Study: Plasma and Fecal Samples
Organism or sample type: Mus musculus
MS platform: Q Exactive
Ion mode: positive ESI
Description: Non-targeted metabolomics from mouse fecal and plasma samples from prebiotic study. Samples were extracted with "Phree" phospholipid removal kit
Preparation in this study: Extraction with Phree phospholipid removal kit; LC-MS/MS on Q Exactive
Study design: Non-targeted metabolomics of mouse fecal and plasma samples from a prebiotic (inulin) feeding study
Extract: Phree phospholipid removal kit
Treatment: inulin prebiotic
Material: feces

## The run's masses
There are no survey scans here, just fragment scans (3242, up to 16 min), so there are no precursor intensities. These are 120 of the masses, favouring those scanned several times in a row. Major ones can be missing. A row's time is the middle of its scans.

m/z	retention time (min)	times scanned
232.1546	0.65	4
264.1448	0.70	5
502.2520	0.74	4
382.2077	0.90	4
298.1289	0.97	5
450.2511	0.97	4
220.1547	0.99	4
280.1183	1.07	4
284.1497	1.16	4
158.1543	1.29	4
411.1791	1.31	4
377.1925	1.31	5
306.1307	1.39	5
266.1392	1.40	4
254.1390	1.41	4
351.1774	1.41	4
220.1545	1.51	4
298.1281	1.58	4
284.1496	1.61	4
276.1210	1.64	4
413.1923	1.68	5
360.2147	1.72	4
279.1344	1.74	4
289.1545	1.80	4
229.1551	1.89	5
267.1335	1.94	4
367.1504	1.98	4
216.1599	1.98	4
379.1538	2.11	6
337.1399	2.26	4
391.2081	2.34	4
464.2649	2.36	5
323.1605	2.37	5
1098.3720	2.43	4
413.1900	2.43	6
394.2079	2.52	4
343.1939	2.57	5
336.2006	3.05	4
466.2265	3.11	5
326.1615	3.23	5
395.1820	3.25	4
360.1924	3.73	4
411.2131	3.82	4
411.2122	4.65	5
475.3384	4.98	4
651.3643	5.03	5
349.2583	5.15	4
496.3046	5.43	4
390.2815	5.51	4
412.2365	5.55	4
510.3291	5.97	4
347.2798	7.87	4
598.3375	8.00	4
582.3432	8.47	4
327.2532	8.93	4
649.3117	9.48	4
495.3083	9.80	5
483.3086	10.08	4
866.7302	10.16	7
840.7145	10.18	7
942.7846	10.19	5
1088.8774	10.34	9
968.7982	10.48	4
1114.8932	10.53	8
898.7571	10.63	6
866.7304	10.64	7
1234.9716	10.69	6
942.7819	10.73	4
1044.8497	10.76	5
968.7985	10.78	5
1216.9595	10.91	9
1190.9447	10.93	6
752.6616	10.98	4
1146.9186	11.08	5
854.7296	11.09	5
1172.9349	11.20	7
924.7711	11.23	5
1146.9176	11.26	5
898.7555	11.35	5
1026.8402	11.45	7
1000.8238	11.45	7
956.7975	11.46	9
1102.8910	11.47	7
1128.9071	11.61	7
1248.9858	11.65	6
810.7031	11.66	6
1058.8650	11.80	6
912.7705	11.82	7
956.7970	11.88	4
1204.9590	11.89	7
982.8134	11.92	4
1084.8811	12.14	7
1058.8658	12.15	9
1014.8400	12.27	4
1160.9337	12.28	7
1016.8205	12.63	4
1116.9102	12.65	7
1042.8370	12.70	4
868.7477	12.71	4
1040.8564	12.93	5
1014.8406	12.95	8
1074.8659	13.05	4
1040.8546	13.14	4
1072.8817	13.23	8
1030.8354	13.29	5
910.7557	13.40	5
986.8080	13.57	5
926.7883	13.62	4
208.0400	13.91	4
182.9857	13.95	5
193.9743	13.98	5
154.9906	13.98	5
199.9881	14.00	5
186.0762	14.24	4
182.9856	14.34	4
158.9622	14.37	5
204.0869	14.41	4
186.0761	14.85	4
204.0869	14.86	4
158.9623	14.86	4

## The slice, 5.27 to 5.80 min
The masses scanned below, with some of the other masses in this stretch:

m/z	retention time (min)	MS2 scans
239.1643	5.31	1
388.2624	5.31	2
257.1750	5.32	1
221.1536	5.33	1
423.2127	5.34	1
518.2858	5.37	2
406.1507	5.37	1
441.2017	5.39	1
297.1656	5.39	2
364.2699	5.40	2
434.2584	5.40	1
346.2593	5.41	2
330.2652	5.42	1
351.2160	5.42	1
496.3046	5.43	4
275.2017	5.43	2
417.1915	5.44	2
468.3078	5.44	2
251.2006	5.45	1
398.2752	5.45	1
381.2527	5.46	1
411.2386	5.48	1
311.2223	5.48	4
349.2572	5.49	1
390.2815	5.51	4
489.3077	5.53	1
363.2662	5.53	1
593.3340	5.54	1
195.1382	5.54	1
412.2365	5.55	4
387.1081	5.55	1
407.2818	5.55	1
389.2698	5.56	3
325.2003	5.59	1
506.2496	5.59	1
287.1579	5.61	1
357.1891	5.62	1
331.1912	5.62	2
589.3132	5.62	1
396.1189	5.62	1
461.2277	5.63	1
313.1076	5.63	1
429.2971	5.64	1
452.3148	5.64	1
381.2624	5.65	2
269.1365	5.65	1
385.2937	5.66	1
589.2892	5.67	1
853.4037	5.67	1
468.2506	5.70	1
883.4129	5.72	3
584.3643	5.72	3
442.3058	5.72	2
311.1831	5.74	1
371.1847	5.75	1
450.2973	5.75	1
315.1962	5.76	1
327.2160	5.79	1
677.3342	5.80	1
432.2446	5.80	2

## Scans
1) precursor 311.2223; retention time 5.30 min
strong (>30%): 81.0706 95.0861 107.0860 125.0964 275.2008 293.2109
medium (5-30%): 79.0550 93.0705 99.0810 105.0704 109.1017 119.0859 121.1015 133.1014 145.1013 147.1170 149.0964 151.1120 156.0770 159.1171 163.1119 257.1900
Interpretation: Ion formula C18H31O4+; adduct and structure open. Confidence 1.00. Class: Fatty Acyls.
Fragment ions: m/z 79.0550 C6H7+; m/z 81.0706 C6H9+; m/z 93.0705 C7H9+; m/z 95.0861 C7H11+; m/z 99.0810 C6H11O+; m/z 105.0704 C8H9+; m/z 107.0860 C8H11+; m/z 109.1017 C8H13+; m/z 119.0859 C9H11+; m/z 121.1015 C9H13+; m/z 125.0964 C8H13O+; m/z 133.1014 C10H13+; m/z 145.1013 C11H13+; m/z 147.1170 C11H15+; m/z 149.0964 C10H13O+; m/z 151.1120 C10H15O+; m/z 159.1171 C12H15+; m/z 163.1119 C11H15O+; m/z 257.1900 C18H25O+; m/z 275.2008 C18H27O2+; m/z 293.2109 C18H29O3+

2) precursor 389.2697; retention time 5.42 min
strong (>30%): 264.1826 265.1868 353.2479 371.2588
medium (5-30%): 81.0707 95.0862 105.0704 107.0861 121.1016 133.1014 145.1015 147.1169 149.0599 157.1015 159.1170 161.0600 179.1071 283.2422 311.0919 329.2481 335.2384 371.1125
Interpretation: Ion formula probably C24H37O4+. Confidence 0.89. Class: Steroids and steroid derivatives.
Fragment ions: m/z 81.0707 C6H9+; m/z 95.0862 C7H11+; m/z 105.0704 C8H9+; m/z 107.0861 C8H11+; m/z 121.1016 C9H13+; m/z 133.1014 C10H13+; m/z 145.1015 C11H13+; m/z 147.1169 C11H15+; m/z 149.0599 C9H9O2+; m/z 157.1015 C12H13+; m/z 159.1170 C12H15+; m/z 161.0600 C10H9O2+; m/z 179.1071 C11H15O2+; m/z 283.2422 C21H31+; m/z 329.2481 C22H33O2+; m/z 335.2384 C24H31O+; m/z 353.2479 C24H33O2+; m/z 371.2588 C24H35O3+

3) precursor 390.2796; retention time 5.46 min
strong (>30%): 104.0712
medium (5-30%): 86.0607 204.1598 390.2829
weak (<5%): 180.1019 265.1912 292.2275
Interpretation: Fragments with one fitting formula: 104.0712 C4H10NO2+, 86.0607 C4H8NO+.

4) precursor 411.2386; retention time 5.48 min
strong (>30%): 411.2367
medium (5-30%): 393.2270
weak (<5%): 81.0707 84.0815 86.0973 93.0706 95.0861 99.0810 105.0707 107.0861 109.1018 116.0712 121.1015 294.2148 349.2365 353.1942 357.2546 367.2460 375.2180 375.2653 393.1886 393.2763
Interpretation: Neutral losses: 2 H2O to 375.2180. Fragments with one fitting formula: 121.1015 C9H13+, 116.0712 C5H10NO2+, 109.1018 C8H13+, 107.0861 C8H11+, 105.0707 C8H9+, 99.0810 C6H11O+, 95.0861 C7H11+, 93.0706 C7H9+, 86.0973 C5H12N+, 84.0815 C5H10N+, 81.0707 C6H9+.

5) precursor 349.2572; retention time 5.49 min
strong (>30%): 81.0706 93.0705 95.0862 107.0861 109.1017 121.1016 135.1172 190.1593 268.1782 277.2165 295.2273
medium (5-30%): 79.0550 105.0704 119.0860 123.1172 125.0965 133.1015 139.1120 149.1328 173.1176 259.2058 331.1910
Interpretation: Fragments with one fitting formula: 173.1176 C9H17O3+, 149.1328 C11H17+, 139.1120 C9H15O+, 135.1172 C10H15+, 133.1015 C10H13+, 125.0965 C8H13O+, 123.1172 C9H15+, 121.1016 C9H13+, 119.0860 C9H11+, 109.1017 C8H13+, 107.0861 C8H11+, 105.0704 C8H9+, 95.0862 C7H11+, 93.0705 C7H9+, 81.0706 C6H9+, 79.0550 C6H7+.

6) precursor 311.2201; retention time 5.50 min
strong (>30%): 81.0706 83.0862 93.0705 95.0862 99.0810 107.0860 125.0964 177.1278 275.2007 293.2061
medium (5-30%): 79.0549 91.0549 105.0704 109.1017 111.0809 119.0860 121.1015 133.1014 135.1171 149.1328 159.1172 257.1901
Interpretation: Fragments with one fitting formula: 149.1328 C11H17+, 135.1171 C10H15+, 133.1014 C10H13+, 125.0964 C8H13O+, 121.1015 C9H13+, 111.0809 C7H11O+, 109.1017 C8H13+, 107.0860 C8H11+, 105.0704 C8H9+, 99.0810 C6H11O+, 95.0862 C7H11+, 93.0705 C7H9+, 91.0549 C7H7+, 83.0862 C6H11+, 81.0706 C6H9+, 79.0549 C6H7+.

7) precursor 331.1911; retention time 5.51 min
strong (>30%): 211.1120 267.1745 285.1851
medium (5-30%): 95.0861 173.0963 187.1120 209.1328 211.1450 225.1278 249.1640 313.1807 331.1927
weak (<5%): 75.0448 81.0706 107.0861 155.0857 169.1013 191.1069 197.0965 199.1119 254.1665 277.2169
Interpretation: Ion formula C20H27O4+; adduct and structure open. Confidence 1.00. Class: Prenol lipids.
Fragment ions: m/z 81.0706 C6H9+; m/z 95.0861 C7H11+; m/z 155.0857 C12H11+; m/z 169.1013 C13H13+; m/z 173.0963 C12H13O+; m/z 187.1120 C13H15O+; m/z 197.0965 C14H13O+; m/z 209.1328 C16H17+; m/z 211.1120 C15H15O+; m/z 225.1278 C16H17O+; m/z 249.1640 C19H21+; m/z 267.1745 C19H23O+; m/z 285.1851 C19H25O2+; m/z 313.1807 C20H25O3+; m/z 331.1927 C20H27O4+ precursor

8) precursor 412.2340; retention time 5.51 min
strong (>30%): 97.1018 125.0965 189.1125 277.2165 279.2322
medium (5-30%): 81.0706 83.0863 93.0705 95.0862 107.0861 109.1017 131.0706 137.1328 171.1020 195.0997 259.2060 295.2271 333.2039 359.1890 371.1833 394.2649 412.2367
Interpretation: Ion formula probably C18H38NO7S+. Confidence 0.72.
Fragment ions: m/z 81.0706 C6H9+; m/z 83.0863 C6H11+; m/z 93.0705 C7H9+; m/z 95.0862 C7H11+; m/z 97.1018 C7H13+; m/z 107.0861 C8H11+; m/z 109.1017 C8H13+; m/z 125.0965 C8H13O+; m/z 131.0706 C6H11O3+; m/z 137.1328 C10H17+; m/z 171.1020 C9H15O3+; m/z 189.1125 C9H17O4+; m/z 359.1890 C18H31O5S+; m/z 412.2367 C18H38NO7S+ precursor

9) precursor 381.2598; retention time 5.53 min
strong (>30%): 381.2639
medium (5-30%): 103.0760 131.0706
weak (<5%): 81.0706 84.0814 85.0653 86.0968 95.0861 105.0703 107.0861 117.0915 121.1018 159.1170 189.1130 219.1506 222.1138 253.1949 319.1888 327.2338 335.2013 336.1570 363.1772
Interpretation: Fragments with one fitting formula: 131.0706 C6H11O3+, 117.0915 C6H13O2+, 103.0760 C5H11O2+.

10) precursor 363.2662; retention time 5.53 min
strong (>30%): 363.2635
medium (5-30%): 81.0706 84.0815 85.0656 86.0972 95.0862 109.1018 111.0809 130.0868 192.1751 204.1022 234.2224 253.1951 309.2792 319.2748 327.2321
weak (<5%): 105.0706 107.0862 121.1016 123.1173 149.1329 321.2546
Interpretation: Fragments with one fitting formula: 149.1329 C11H17+, 130.0868 C6H12NO2+, 123.1173 C9H15+, 121.1016 C9H13+, 111.0809 C7H11O+, 109.1018 C8H13+, 107.0862 C8H11+, 105.0706 C8H9+, 95.0862 C7H11+, 86.0972 C5H12N+, 85.0656 C5H9O+, 84.0815 C5H10N+, 81.0706 C6H9+.

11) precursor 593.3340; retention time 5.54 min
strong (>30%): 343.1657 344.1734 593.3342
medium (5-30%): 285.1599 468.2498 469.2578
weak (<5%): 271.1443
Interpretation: Ion C33H45N4O6+, likely [M+H]+ of C33H44N4O6; structure open. Confidence 0.74. Class: Tetrapyrroles and derivatives.
Fragment ions: m/z 285.1599 C17H21N2O2+; m/z 343.1657 C19H23N2O4+; m/z 344.1734 C19H24N2O4+•; m/z 468.2498 C26H34N3O5+; m/z 593.3342 C33H45N4O6+ precursor
Structure candidates for C33H44N4O6 [M+H]+, most likely first: CCC1=C(C)C(Cc2[nH]c(C=C3N=C(CC4NC(=O)C(C)C4CC)C(C)=C3CCC(=O)O)c(CCC(=O)O)c2C)NC1=O (in silico), p=16%; something else, p=84%

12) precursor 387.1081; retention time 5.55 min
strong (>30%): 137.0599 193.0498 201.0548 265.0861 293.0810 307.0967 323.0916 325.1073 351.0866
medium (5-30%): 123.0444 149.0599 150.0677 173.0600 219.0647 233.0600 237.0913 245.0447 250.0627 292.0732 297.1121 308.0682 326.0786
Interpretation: Tentatively DCA-CC, COc1cc(C2Oc3c(OC)cc(C=CC(=O)O)cc3C2C(=O)O)ccc1O or a related isomer (C20H18O8, [M+H]+). Confidence 0.69.
Fragment ions: m/z 123.0444 C7H7O2+; m/z 137.0599 C8H9O2+; m/z 149.0599 C9H9O2+; m/z 150.0677 C9H10O2+•; m/z 173.0600 C11H9O2+; m/z 193.0498 C10H9O4+; m/z 201.0548 C12H9O3+; m/z 219.0647 C12H11O4+; m/z 233.0600 C16H9O2+; m/z 237.0913 C16H13O2+; m/z 245.0447 C13H9O5+; m/z 250.0627 C16H10O3+•; m/z 265.0861 C17H13O3+; m/z 292.0732 C18H12O4+•; m/z 293.0810 C18H13O4+; m/z 297.1121 C18H17O4+; m/z 307.0967 C19H15O4+; m/z 308.0682 C18H12O5+•; m/z 323.0916 C19H15O5+; m/z 325.1073 C19H17O5+; m/z 326.0786 C18H14O6+•; m/z 351.0866 C20H15O6+
Structure candidates for C20H18O8 [M+H]+, most likely first: DCA-CC, COc1cc(C2Oc3c(OC)cc(C=CC(=O)O)cc3C2C(=O)O)ccc1O, p=15%; COc1cc(C=C(C(=O)O)C(=Cc2ccc(O)c(OC)c2)C(=O)O)ccc1O, p=12%; something else, p=73%

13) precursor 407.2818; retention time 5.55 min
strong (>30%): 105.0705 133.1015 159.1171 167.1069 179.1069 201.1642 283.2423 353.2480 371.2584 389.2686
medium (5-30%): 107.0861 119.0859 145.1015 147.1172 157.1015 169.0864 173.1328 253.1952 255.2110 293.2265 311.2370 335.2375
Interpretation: Ion C24H39O5+, likely [M+H]+ of C24H38O5; structure open. Confidence 0.98. Class: Steroids and steroid derivatives.
Fragment ions: m/z 105.0705 C8H9+; m/z 107.0861 C8H11+; m/z 119.0859 C9H11+; m/z 133.1015 C10H13+; m/z 145.1015 C11H13+; m/z 147.1172 C11H15+; m/z 157.1015 C12H13+; m/z 159.1171 C12H15+; m/z 167.1069 C10H15O2+; m/z 169.0864 C9H13O3+; m/z 173.1328 C13H17+; m/z 179.1069 C11H15O2+; m/z 201.1642 C15H21+; m/z 255.2110 C19H27+; m/z 283.2423 C21H31+; m/z 293.2265 C22H29+; m/z 311.2370 C22H31O+; m/z 335.2375 C24H31O+; m/z 353.2480 C24H33O2+; m/z 371.2584 C24H35O3+; m/z 389.2686 C24H37O4+

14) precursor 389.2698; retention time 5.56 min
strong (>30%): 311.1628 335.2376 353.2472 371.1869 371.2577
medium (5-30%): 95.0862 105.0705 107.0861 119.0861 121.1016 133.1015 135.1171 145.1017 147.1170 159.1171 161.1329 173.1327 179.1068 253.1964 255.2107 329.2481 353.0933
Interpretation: Ion formula C24H37O4+; adduct and structure open. Confidence 0.99. Class: Steroids and steroid derivatives.
Fragment ions: m/z 95.0862 C7H11+; m/z 105.0705 C8H9+; m/z 107.0861 C8H11+; m/z 119.0861 C9H11+; m/z 121.1016 C9H13+; m/z 133.1015 C10H13+; m/z 135.1171 C10H15+; m/z 145.1017 C11H13+; m/z 147.1170 C11H15+; m/z 159.1171 C12H15+; m/z 161.1329 C12H17+; m/z 173.1327 C13H17+; m/z 179.1068 C11H15O2+; m/z 253.1964 C19H25+; m/z 255.2107 C19H27+; m/z 329.2481 C22H33O2+; m/z 335.2376 C24H31O+; m/z 353.2472 C24H33O2+; m/z 371.2577 C24H35O3+

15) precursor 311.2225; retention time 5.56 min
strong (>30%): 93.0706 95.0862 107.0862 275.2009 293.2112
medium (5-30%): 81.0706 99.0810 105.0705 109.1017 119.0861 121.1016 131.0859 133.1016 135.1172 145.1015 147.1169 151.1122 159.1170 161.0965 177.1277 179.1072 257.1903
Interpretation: Ion formula C18H31O4+; adduct and structure open. Confidence 1.00.
Fragment ions: m/z 81.0706 C6H9+; m/z 93.0706 C7H9+; m/z 95.0862 C7H11+; m/z 99.0810 C6H11O+; m/z 105.0705 C8H9+; m/z 107.0862 C8H11+; m/z 109.1017 C8H13+; m/z 119.0861 C9H11+; m/z 121.1016 C9H13+; m/z 131.0859 C10H11+; m/z 133.1016 C10H13+; m/z 135.1172 C10H15+; m/z 145.1015 C11H13+; m/z 147.1169 C11H15+; m/z 151.1122 C10H15O+; m/z 159.1170 C12H15+; m/z 161.0965 C11H13O+; m/z 177.1277 C12H17O+; m/z 179.1072 C11H15O2+; m/z 257.1903 C18H25O+; m/z 275.2009 C18H27O2+; m/z 293.2112 C18H29O3+

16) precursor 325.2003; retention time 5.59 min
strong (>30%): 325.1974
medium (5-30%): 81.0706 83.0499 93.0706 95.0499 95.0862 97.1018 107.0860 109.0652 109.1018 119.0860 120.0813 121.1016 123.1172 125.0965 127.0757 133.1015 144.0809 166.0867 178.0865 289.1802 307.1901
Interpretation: Neutral losses: H2O to 307.1901, 2 H2O to 289.1802. Fragments with one fitting formula: 144.0809 C10H10N+, 133.1015 C10H13+, 127.0757 C7H11O2+, 125.0965 C8H13O+, 123.1172 C9H15+, 121.1016 C9H13+, 120.0813 C8H10N+, 119.0860 C9H11+, 109.1018 C8H13+, 109.0652 C7H9O+, 107.0860 C8H11+, 97.1018 C7H13+, 95.0862 C7H11+, 95.0499 C6H7O+, 93.0706 C7H9+, 83.0499 C5H7O+, 81.0706 C6H9+.

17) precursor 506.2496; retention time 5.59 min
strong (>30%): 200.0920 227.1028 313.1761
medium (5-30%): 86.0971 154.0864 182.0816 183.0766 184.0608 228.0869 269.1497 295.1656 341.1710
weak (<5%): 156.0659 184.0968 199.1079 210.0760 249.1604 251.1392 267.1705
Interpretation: Ion C25H36N3O8+, likely [M+H]+ of C25H35N3O8; structure open. This ion alone may not settle the call. Confidence 0.74.
Fragment ions: m/z 86.0971 C5H12N+; m/z 154.0864 C8H12NO2+; m/z 182.0816 C9H12NO3+; m/z 183.0766 C8H11N2O3+; m/z 184.0608 C8H10NO4+; m/z 184.0968 C9H14NO3+; m/z 200.0920 C9H14NO4+; m/z 210.0760 C10H12NO4+; m/z 227.1028 C10H15N2O4+; m/z 228.0869 C10H14NO5+; m/z 251.1392 C13H19N2O3+; m/z 267.1705 C14H23N2O3+; m/z 269.1497 C13H21N2O4+; m/z 295.1656 C15H23N2O4+; m/z 313.1761 C15H25N2O5+; m/z 341.1710 C16H25N2O6+

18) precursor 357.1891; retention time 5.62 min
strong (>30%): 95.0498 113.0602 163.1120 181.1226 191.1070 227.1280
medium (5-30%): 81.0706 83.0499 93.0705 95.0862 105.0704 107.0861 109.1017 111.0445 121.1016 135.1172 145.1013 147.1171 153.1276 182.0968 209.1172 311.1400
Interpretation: Ion C18H29O7+, likely [M+H]+ of C18H28O7; structure open. Confidence 0.83.
Fragment ions: m/z 81.0706 C6H9+; m/z 83.0499 C5H7O+; m/z 93.0705 C7H9+; m/z 95.0498 C6H7O+; m/z 95.0862 C7H11+; m/z 105.0704 C8H9+; m/z 107.0861 C8H11+; m/z 109.1017 C8H13+; m/z 111.0445 C6H7O2+; m/z 113.0602 C6H9O2+; m/z 121.1016 C9H13+; m/z 135.1172 C10H15+; m/z 145.1013 C11H13+; m/z 147.1171 C11H15+; m/z 153.1276 C10H17O+; m/z 163.1120 C11H15O+; m/z 181.1226 C11H17O2+; m/z 191.1070 C12H15O2+; m/z 209.1172 C12H17O3+; m/z 227.1280 C12H19O4+

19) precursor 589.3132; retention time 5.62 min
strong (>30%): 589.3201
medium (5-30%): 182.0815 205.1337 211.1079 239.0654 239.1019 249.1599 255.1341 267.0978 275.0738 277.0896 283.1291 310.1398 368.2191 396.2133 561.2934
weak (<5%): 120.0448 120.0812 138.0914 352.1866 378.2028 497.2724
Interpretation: Fragments with one fitting formula: 120.0812 C8H10N+.

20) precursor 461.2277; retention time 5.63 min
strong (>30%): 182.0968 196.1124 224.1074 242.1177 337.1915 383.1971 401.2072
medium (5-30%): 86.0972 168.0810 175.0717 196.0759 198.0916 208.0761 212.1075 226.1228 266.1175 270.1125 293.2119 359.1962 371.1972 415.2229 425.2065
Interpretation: Ion C24H33N2O7+, likely [M+H]+ of C24H32N2O7; structure open. Confidence 0.78.
Fragment ions: m/z 86.0972 C5H12N+; m/z 168.0810 C12H10N+; m/z 175.0717 C6H11N2O4+; m/z 182.0968 C13H12N+; m/z 196.0759 C13H10NO+; m/z 196.1124 C14H14N+; m/z 198.0916 C13H12NO+; m/z 208.0761 C14H10NO+; m/z 212.1075 C14H14NO+; m/z 224.1074 C15H14NO+; m/z 226.1228 C15H16NO+; m/z 242.1177 C15H16NO2+; m/z 266.1175 C17H16NO2+; m/z 270.1125 C16H16NO3+; m/z 293.2119 C18H29O3+; m/z 337.1915 C21H25N2O2+; m/z 359.1962 C20H27N2O4+; m/z 371.1972 C21H27N2O4+; m/z 383.1971 C22H27N2O4+; m/z 401.2072 C22H29N2O5+; m/z 415.2229 C23H31N2O5+; m/z 425.2065 C24H29N2O5+

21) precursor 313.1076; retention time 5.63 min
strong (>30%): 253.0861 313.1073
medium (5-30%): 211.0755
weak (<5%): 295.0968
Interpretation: Ion formula probably C18H17O5+. Confidence 0.63.
Fragment ions: m/z 211.0755 C14H11O2+; m/z 253.0861 C16H13O3+; m/z 313.1073 C18H17O5+ precursor
Structure candidates for C18H16O5 [M+H]+, most likely first: Combretastatin D-1, O=C1CCc2ccc(O)c(c2)Oc2ccc(cc2)C2OC2CO1, p=26%; O=C1CCc2ccc(O)c(c2)Oc2cccc(c2)C2OC2CO1, p=4%; something else, p=70%

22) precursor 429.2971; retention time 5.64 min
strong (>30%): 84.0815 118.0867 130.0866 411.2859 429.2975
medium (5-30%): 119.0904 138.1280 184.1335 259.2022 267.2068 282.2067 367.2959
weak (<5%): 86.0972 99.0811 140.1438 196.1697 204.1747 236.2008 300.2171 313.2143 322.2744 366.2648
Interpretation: Ion formula probably C22H41N2O6+. This ion alone may not settle the call. Confidence 0.58.
Fragment ions: m/z 84.0815 C5H10N+; m/z 86.0972 C5H12N+; m/z 99.0811 C6H11O+; m/z 118.0867 C5H12NO2+; m/z 130.0866 C6H12NO2+; m/z 138.1280 C9H16N+; m/z 140.1438 C9H18N+; m/z 184.1335 C10H18NO2+; m/z 259.2022 C13H27N2O3+; m/z 267.2068 C15H27N2O2+; m/z 282.2067 C16H28NO3+; m/z 300.2171 C16H30NO4+; m/z 366.2648 C21H36NO4+; m/z 367.2959 C21H39N2O3+; m/z 411.2859 C22H39N2O5+; m/z 429.2975 C22H41N2O6+ precursor

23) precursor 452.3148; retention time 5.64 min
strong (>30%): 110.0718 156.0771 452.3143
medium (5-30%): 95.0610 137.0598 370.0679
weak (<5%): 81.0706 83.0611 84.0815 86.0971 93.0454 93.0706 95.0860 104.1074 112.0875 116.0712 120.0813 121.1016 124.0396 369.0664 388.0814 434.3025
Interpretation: Level 3: related to FA 18:1 amide of histidine, with +O2 (+31.9898 Da). Formula C24H41N3O5, [M+H]+. Likely change: two more oxygens. Treat the relationship as a lead only.
Fragment ions: m/z 81.0706 C6H9+; m/z 83.0611 C4H7N2+; m/z 86.0971 C5H12N+; m/z 93.0454 C5H5N2+; m/z 95.0610 C5H7N2+; m/z 95.0860 C7H11+; m/z 110.0718 C5H8N3+; m/z 137.0598 C8H9O2+; m/z 156.0771 C6H10N3O2+; m/z 434.3025 C24H40N3O4+; m/z 452.3143 C24H42N3O5+ precursor

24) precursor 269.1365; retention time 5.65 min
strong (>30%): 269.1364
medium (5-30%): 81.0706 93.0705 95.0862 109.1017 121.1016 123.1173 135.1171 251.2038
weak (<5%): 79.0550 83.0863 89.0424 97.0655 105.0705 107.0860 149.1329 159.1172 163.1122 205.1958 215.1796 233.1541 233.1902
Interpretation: Ion formula probably C12H22NaO5+. Confidence 0.56.
Fragment ions: m/z 79.0550 C6H7+; m/z 81.0706 C6H9+; m/z 83.0863 C6H11+; m/z 93.0705 C7H9+; m/z 95.0862 C7H11+; m/z 97.0655 C6H9O+; m/z 105.0705 C8H9+; m/z 107.0860 C8H11+; m/z 109.1017 C8H13+; m/z 121.1016 C9H13+; m/z 123.1173 C9H15+; m/z 135.1171 C10H15+; m/z 149.1329 C11H17+; m/z 163.1122 C11H15O+; m/z 269.1364 C12H22NaO5+ precursor

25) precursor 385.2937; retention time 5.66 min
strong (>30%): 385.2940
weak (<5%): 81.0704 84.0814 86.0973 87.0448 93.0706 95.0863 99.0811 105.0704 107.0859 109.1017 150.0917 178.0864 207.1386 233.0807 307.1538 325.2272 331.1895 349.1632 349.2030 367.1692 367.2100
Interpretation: Fragments with one fitting formula: 150.0917 C9H12NO+, 109.1017 C8H13+, 107.0859 C8H11+, 105.0704 C8H9+, 99.0811 C6H11O+, 95.0863 C7H11+, 93.0706 C7H9+, 87.0448 C4H7O2+, 86.0973 C5H12N+, 84.0814 C5H10N+, 81.0704 C6H9+.

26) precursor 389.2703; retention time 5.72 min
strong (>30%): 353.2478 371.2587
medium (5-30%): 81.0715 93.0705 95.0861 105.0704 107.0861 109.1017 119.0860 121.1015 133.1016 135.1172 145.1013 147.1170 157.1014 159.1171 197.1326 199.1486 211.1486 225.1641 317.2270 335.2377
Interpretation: Ion formula C24H37O4+; adduct and structure open. Confidence 1.00. Class: Steroids and steroid derivatives.
Fragment ions: m/z 93.0705 C7H9+; m/z 95.0861 C7H11+; m/z 105.0704 C8H9+; m/z 107.0861 C8H11+; m/z 109.1017 C8H13+; m/z 119.0860 C9H11+; m/z 121.1015 C9H13+; m/z 133.1016 C10H13+; m/z 135.1172 C10H15+; m/z 145.1013 C11H13+; m/z 147.1170 C11H15+; m/z 157.1014 C12H13+; m/z 159.1171 C12H15+; m/z 197.1326 C15H17+; m/z 199.1486 C15H19+; m/z 211.1486 C16H19+; m/z 225.1641 C17H21+; m/z 317.2270 C24H29+; m/z 335.2377 C24H31O+; m/z 353.2478 C24H33O2+; m/z 371.2587 C24H35O3+

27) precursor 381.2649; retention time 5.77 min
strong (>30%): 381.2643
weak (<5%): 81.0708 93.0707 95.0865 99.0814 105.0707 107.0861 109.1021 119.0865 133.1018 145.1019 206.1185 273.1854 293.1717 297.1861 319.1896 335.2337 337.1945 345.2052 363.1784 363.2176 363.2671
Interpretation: Fragments with one fitting formula: 145.1019 C11H13+, 133.1018 C10H13+, 119.0865 C9H11+, 109.1021 C8H13+, 107.0861 C8H11+, 105.0707 C8H9+, 93.0707 C7H9+.

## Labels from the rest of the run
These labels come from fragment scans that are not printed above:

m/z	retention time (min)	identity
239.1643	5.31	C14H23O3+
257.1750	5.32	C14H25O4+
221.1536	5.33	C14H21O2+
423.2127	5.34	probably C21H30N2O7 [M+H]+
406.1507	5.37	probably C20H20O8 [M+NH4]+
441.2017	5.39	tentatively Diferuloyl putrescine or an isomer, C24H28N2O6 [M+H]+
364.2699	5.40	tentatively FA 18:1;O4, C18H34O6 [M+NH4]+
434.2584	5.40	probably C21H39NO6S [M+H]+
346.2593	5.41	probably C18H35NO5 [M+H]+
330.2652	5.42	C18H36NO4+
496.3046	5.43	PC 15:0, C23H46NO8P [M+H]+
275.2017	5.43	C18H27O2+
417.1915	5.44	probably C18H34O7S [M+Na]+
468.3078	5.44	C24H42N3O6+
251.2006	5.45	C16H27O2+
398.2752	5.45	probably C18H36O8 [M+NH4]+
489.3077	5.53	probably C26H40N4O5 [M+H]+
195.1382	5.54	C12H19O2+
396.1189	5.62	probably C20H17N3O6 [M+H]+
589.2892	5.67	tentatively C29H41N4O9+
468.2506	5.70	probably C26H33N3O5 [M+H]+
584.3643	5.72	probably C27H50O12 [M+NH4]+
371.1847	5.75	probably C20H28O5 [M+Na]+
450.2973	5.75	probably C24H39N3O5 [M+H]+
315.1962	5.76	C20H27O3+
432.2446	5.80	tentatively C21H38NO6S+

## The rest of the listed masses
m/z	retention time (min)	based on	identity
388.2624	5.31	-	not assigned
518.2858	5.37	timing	probably [M+Na]+ of the molecule that gives 496.3046 (PC 15:0)
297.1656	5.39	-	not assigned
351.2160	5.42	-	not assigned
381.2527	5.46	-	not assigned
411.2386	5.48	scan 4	not assigned
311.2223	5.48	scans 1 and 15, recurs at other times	C18H31O4+ (perhaps background, or a peak's tail)
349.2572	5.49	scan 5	not assigned
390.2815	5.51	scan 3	not assigned
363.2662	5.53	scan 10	not assigned
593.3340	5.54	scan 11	probably C33H44N4O6 [M+H]+
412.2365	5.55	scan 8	tentatively C18H38NO7S+
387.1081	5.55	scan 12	tentatively DCA-CC or an isomer, C20H18O8 [M+H]+
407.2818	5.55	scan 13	probably C24H38O5 [M+H]+
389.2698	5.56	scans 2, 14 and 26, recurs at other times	tentatively C24H37O4+ (perhaps background, or a peak's tail)
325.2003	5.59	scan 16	not assigned
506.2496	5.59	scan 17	probably C25H35N3O8 [M+H]+
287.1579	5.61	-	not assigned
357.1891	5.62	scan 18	probably C18H28O7 [M+H]+
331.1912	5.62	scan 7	C20H27O4+
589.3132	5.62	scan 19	not assigned
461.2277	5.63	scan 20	probably C24H32N2O7 [M+H]+
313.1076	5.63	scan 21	tentatively C18H17O5+
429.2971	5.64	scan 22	tentatively C22H41N2O6+
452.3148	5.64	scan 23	probably C24H41N3O5 [M+H]+
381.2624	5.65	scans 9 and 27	not assigned
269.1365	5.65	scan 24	tentatively C12H22NaO5+
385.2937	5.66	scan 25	not assigned
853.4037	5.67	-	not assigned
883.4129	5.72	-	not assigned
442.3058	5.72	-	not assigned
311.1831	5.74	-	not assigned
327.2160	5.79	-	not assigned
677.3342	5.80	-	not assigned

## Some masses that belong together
- At 5.43 min, 2 masses probably come from one molecule, PC 15:0 (C23H46NO8P): 496.3046 [M+H]+ and 518.2858 [M+Na]+.